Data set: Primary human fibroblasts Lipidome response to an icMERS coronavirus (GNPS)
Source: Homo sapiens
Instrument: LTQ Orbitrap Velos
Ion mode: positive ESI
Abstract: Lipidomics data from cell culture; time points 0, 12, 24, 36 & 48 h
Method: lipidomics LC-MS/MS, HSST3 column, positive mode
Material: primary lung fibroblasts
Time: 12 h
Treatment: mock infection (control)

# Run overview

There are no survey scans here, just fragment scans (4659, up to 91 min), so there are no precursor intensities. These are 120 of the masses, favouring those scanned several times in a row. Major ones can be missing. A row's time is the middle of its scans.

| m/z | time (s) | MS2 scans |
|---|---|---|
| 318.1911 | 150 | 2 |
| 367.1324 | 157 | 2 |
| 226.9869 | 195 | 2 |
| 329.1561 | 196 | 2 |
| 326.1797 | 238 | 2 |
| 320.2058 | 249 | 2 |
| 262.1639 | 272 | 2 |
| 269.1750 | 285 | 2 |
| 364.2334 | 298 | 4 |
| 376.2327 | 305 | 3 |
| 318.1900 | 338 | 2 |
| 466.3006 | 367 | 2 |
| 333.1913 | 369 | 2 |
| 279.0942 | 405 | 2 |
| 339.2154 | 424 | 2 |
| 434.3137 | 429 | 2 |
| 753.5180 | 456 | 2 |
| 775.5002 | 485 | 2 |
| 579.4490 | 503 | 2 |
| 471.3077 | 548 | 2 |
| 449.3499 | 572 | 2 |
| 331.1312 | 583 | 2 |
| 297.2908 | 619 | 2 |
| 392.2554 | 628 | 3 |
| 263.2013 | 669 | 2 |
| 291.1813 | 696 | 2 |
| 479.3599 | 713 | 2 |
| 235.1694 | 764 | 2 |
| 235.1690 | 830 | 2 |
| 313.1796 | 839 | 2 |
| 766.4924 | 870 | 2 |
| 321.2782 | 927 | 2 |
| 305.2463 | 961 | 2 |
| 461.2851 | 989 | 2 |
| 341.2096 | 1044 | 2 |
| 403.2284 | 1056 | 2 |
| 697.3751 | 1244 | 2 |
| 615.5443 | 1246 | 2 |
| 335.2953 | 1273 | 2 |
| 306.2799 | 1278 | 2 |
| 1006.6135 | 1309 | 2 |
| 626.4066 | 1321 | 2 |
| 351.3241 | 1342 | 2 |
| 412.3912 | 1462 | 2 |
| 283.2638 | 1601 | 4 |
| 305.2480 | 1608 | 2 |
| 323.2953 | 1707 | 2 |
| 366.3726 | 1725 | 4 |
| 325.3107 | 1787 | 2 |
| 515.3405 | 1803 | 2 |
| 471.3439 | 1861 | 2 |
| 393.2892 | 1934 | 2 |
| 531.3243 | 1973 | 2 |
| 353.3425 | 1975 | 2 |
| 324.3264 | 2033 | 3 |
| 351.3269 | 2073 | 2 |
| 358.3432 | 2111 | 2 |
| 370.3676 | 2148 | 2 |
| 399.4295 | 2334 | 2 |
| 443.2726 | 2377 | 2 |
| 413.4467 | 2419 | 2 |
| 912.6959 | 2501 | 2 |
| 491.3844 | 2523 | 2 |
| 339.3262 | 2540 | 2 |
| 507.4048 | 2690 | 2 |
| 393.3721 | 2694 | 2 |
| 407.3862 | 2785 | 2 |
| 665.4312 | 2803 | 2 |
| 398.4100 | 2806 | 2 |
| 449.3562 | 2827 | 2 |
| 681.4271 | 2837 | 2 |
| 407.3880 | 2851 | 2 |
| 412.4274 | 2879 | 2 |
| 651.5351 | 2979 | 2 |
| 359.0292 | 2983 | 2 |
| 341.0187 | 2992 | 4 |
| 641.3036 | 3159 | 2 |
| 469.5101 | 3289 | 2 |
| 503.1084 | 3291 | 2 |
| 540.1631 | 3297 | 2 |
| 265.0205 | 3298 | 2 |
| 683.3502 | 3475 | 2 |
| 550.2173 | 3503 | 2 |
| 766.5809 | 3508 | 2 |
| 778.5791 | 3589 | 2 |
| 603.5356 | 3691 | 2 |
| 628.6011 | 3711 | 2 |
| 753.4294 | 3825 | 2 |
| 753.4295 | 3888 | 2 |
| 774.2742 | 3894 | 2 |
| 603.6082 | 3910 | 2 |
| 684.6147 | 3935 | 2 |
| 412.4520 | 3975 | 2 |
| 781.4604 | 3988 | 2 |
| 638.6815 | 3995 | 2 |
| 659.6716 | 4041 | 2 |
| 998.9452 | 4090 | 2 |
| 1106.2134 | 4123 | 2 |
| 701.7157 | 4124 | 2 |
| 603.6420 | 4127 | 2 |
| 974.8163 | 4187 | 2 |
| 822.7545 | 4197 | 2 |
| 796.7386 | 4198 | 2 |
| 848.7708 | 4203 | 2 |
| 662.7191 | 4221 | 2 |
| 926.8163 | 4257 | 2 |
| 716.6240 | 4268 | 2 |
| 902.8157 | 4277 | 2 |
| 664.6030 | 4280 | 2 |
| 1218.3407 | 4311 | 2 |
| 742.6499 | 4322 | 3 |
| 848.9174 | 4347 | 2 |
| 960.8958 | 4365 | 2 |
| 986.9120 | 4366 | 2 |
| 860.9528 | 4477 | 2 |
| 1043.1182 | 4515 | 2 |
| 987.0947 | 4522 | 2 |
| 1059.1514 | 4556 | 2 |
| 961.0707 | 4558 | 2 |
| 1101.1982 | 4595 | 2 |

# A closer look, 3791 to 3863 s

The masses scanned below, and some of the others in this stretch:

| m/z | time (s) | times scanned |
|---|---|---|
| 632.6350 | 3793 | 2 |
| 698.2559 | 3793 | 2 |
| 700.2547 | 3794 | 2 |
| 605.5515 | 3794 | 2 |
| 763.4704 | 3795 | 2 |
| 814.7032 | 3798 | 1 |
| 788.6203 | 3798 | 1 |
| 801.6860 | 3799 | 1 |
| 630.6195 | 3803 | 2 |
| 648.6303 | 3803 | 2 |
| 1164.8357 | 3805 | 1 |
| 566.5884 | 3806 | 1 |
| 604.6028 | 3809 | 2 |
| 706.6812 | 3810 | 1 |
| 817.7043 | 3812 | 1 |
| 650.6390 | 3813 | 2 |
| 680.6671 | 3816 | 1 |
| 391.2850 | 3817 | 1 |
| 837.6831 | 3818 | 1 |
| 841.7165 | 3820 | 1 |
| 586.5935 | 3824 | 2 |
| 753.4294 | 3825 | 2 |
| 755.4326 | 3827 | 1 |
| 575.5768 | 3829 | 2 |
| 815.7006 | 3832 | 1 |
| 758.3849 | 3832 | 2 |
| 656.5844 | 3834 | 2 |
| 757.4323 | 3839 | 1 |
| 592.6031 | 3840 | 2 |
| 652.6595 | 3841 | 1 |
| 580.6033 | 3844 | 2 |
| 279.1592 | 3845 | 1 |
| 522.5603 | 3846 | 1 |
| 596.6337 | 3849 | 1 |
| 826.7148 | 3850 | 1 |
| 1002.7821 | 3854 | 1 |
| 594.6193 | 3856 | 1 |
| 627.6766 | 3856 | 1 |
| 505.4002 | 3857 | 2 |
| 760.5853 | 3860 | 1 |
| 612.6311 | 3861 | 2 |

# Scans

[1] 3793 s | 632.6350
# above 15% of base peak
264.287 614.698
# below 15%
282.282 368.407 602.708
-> The ion is C42H82NO2+. A better scan would help confirm this. Some main peaks are unassigned, so the spectrum may be mixed.

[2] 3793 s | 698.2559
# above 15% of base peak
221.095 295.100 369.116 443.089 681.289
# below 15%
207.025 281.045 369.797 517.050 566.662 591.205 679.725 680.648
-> Likely siloxane background ion. A better scan would help confirm this. (p = 0.93)

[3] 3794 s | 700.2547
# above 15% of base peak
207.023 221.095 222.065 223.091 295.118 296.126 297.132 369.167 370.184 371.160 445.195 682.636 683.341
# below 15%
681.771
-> Likely siloxane background ion. A better scan would help confirm this. (p = 0.93)

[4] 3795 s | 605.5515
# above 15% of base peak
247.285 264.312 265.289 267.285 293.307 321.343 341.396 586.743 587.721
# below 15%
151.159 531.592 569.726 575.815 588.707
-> Ion formula probably C39H73O4+.

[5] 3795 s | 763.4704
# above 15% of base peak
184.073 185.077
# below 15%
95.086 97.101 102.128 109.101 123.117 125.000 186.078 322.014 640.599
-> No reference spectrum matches. No formula scored well. Fragments with one fitting formula: 109.101 C8H13+, 102.128 C6H16N+, 97.101 C7H13+, 95.086 C7H11+.

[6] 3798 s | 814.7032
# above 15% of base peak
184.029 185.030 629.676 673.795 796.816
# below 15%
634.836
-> Ion formula probably C48H94NO8+. What was isolated is the M+2 isotope of that ion.

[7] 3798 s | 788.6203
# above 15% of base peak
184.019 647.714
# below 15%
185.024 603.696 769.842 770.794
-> Ion formula probably C44H87NO8P+. A better scan would help confirm this. Some main peaks are unassigned, so the spectrum may be mixed.

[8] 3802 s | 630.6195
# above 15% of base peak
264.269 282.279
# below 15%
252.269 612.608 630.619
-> The ion is C42H80NO2+. (p = 1.00). Class: Sphingolipids.
Fragment ions: 630.619: C42H80NO2+ precursor; 612.608: C42H78NO+; 282.279: C18H36NO+; 264.269: C18H34N+; 252.269: C17H34N+

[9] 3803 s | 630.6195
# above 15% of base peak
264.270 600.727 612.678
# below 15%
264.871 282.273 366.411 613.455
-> Ion formula probably C42H80NO2+. Some main peaks are unassigned, so the spectrum may be mixed.

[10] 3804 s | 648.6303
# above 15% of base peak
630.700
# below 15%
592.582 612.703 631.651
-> The ion is C42H82NO3+. A better scan would help confirm this. Some main peaks are unassigned, so the spectrum may be mixed.

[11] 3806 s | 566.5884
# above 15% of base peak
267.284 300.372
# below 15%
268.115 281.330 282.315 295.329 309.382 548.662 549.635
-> Ion formula probably C37H76NO2+. A better scan would help confirm this. Some main peaks are unassigned, so the spectrum may be mixed.

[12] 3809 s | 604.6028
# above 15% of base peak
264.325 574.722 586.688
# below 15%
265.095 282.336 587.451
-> The ion is C40H78NO2+. A better scan would help confirm this. Some main peaks are unassigned, so the spectrum may be mixed.

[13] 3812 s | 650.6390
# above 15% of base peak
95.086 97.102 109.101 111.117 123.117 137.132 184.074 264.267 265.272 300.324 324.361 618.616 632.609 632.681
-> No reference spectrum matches. No formula scored well. Mass differences fit CH4O to 618.616. Fragments with one fitting formula: 137.132 C10H17+, 123.117 C9H15+, 111.117 C8H15+, 109.101 C8H13+, 97.102 C7H13+, 95.086 C7H11+.

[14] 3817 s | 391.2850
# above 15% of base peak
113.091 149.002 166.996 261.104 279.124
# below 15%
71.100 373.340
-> Ion formula probably C24H39O4+. A better scan would help confirm this. Some main peaks are unassigned, so the spectrum may be mixed.

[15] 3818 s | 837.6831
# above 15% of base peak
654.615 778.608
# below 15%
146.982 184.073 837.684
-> Likely the lipid SM 42:1;O2 (C47H95N2O6P, [M+Na]+). (p = 0.83).
Fragment ions: 837.684: C47H95N2NaO6P+ precursor; 778.608: C44H86NNaO6P+; 146.982: C2H5NaO4P+

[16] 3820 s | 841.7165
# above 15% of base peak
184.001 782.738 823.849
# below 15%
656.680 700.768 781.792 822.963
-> Lipid SM 44:2;O2 (C49H97N2O6P, [M+H]+); chains and positions are not fixed. A better scan would help confirm this. (p = 0.93).
Fragment ions: 184.001: C3H7NO6P+

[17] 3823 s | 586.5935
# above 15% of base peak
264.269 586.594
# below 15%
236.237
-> Ion C40H76NO+, likely [M+H-2H2O]+ of C40H79NO3; structure open. (p = 0.86). Class: Sphingolipids.
Fragment ions: 586.594: C40H76NO+ precursor; 264.269: C18H34N+; 236.237: C16H30N+

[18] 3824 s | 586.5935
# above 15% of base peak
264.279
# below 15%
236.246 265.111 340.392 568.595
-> Ion formula probably C40H76NO+. A better scan would help confirm this.

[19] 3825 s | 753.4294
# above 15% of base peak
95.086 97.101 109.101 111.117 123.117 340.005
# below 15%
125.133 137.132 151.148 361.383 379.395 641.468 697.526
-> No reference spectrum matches. No formula scored well. Fragments with one fitting formula: 137.132 C10H17+, 125.133 C9H17+, 123.117 C9H15+, 111.117 C8H15+, 109.101 C8H13+, 97.101 C7H13+, 95.086 C7H11+.

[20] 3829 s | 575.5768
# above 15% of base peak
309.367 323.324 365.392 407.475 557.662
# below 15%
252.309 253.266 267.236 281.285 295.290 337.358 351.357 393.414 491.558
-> Ion formula probably C39H75O2+. This ion alone may not settle the call. Some main peaks are unassigned, so the spectrum may be mixed.

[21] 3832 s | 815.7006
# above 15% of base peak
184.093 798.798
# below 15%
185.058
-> Ion formula probably C47H96N2O6P+.

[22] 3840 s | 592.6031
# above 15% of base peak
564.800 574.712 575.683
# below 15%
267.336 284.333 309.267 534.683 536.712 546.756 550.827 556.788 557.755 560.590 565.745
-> The ion is C39H78NO2+. A better scan would help confirm this. Some main peaks are unassigned, so the spectrum may be mixed.

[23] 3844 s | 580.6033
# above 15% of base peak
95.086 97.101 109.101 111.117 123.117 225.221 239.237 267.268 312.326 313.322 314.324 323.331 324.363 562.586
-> Ion C38H78NO2+, likely [M+H]+ of C38H77NO2; structure open. A better scan would help confirm this. (p = 0.76).
Fragment ions: 324.363: C22H46N+; 323.331: C22H43O+; 312.326: C20H42NO+; 267.268: C18H35O+; 239.237: C16H31O+; 225.221: C15H29O+; 123.117: C9H15+; 111.117: C8H15+; 109.101: C8H13+; 97.101: C7H13+; 95.086: C7H11+

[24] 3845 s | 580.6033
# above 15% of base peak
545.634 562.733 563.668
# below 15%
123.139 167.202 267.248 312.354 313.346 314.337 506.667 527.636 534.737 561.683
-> Ion formula probably C38H78NO2+. Some main peaks are unassigned, so the spectrum may be mixed.

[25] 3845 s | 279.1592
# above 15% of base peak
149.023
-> Tentatively Dibutyl phthalate, CCCCOC(=O)c1ccccc1C(=O)OCCCC or a related isomer (C16H22O4, [M+H]+). (p = 0.52). Class: Benzene and substituted derivatives.
Fragment ions: 149.023: C8H5O3+

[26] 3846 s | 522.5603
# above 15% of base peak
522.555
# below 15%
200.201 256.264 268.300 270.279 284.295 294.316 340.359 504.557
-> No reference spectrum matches. Formula candidates: C35H72NO+, score 0.86. The first would be C35H71NO as [M+H]+. If C35H72NO+: assigned ions: 340.359 C22H46NO+, 294.316 C20H40N+, 284.295 C18H38NO+, 270.279 C17H36NO+, 268.300 C18H38N+, 256.264 C16H34NO+, 200.201 C12H26NO+.

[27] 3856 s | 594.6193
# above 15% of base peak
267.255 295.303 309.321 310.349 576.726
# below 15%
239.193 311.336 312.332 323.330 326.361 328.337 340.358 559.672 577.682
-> Ion formula probably C39H80NO2+.

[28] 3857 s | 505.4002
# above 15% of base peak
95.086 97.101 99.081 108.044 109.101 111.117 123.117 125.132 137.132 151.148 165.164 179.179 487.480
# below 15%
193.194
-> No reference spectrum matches. Formula candidates: C30H53N2O4+, score 0.55. The first would be C30H52N2O4 as [M+H]+. If C30H53N2O4+: assigned ions: 179.179 C13H23+, 165.164 C12H21+, 151.148 C11H19+, 137.132 C10H17+, 125.132 C9H17+, 123.117 C9H15+, 111.117 C8H15+, 109.101 C8H13+, 108.044 C6H6NO+, 99.081 C6H11O+, 97.101 C7H13+, 95.086 C7H11+.

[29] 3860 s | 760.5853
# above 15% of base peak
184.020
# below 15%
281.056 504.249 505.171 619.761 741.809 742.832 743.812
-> Ion formula probably C42H83NO8P+. A better scan would help confirm this.

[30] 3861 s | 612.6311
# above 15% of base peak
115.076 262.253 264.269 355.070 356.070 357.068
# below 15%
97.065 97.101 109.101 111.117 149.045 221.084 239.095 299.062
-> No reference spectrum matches. No formula scored well. Fragments with one fitting formula: 111.117 C8H15+, 109.101 C8H13+, 97.101 C7H13+.

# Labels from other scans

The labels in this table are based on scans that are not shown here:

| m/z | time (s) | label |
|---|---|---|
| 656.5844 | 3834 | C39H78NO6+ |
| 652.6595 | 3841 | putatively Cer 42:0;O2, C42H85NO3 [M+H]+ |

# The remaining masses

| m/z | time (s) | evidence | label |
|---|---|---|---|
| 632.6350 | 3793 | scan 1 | probably C42H82NO2+ (the spectrum may be mixed) |
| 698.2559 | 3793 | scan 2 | probably a siloxane background ion |
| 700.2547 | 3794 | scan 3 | probably a siloxane background ion |
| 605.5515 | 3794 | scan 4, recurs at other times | tentatively C39H73O4+ (perhaps background, or a peak's tail) |
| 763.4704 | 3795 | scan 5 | unknown |
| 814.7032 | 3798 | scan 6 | perhaps an isotope peak of C48H94NO8+ |
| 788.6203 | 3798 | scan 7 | tentatively C44H87NO8P+ (the spectrum may be mixed) |
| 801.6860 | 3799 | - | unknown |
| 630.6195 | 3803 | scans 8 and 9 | C42H80NO2+ |
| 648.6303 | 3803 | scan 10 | probably C42H82NO3+ (the spectrum may be mixed) |
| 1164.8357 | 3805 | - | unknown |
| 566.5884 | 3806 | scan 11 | tentatively C37H76NO2+ (the spectrum may be mixed) |
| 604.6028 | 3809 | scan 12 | probably C40H78NO2+ (the spectrum may be mixed) |
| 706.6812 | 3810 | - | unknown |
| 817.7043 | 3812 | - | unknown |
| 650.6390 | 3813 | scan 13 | unknown |
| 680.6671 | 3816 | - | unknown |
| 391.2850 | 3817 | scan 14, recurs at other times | tentatively C24H39O4+ (the spectrum may be mixed) (perhaps background, or a peak's tail) |
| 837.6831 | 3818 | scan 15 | likely SM 42:1;O2, C47H95N2O6P [M+Na]+ |
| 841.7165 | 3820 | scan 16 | likely SM 44:2;O2, C49H97N2O6P [M+H]+ |
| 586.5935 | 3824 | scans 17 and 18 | probably C40H79NO3 [M+H-2H2O]+ |
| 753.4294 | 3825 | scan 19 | unknown |
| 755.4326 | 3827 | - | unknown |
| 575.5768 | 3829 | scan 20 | tentatively C39H75O2+ (the spectrum may be mixed) |
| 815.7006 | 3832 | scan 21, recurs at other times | tentatively C47H96N2O6P+ (perhaps background, or a peak's tail) |
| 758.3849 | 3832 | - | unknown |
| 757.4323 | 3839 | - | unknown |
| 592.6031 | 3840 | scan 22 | probably C39H78NO2+ (the spectrum may be mixed) |
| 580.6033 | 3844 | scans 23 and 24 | probably C38H77NO2 [M+H]+ |
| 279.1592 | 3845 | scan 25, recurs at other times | tentatively Dibutyl phthalate or an isomer, C16H22O4 [M+H]+, usually a lab contaminant (perhaps background, or a peak's tail) |
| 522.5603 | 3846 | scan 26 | unknown |
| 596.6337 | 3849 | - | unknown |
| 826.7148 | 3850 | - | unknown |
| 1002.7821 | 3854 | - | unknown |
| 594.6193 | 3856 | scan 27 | tentatively C39H80NO2+ |
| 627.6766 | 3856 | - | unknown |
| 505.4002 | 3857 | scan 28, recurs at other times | unknown (perhaps background, or a peak's tail) |
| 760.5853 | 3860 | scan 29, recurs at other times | tentatively C42H83NO8P+ (perhaps background, or a peak's tail) |
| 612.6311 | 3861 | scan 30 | unknown |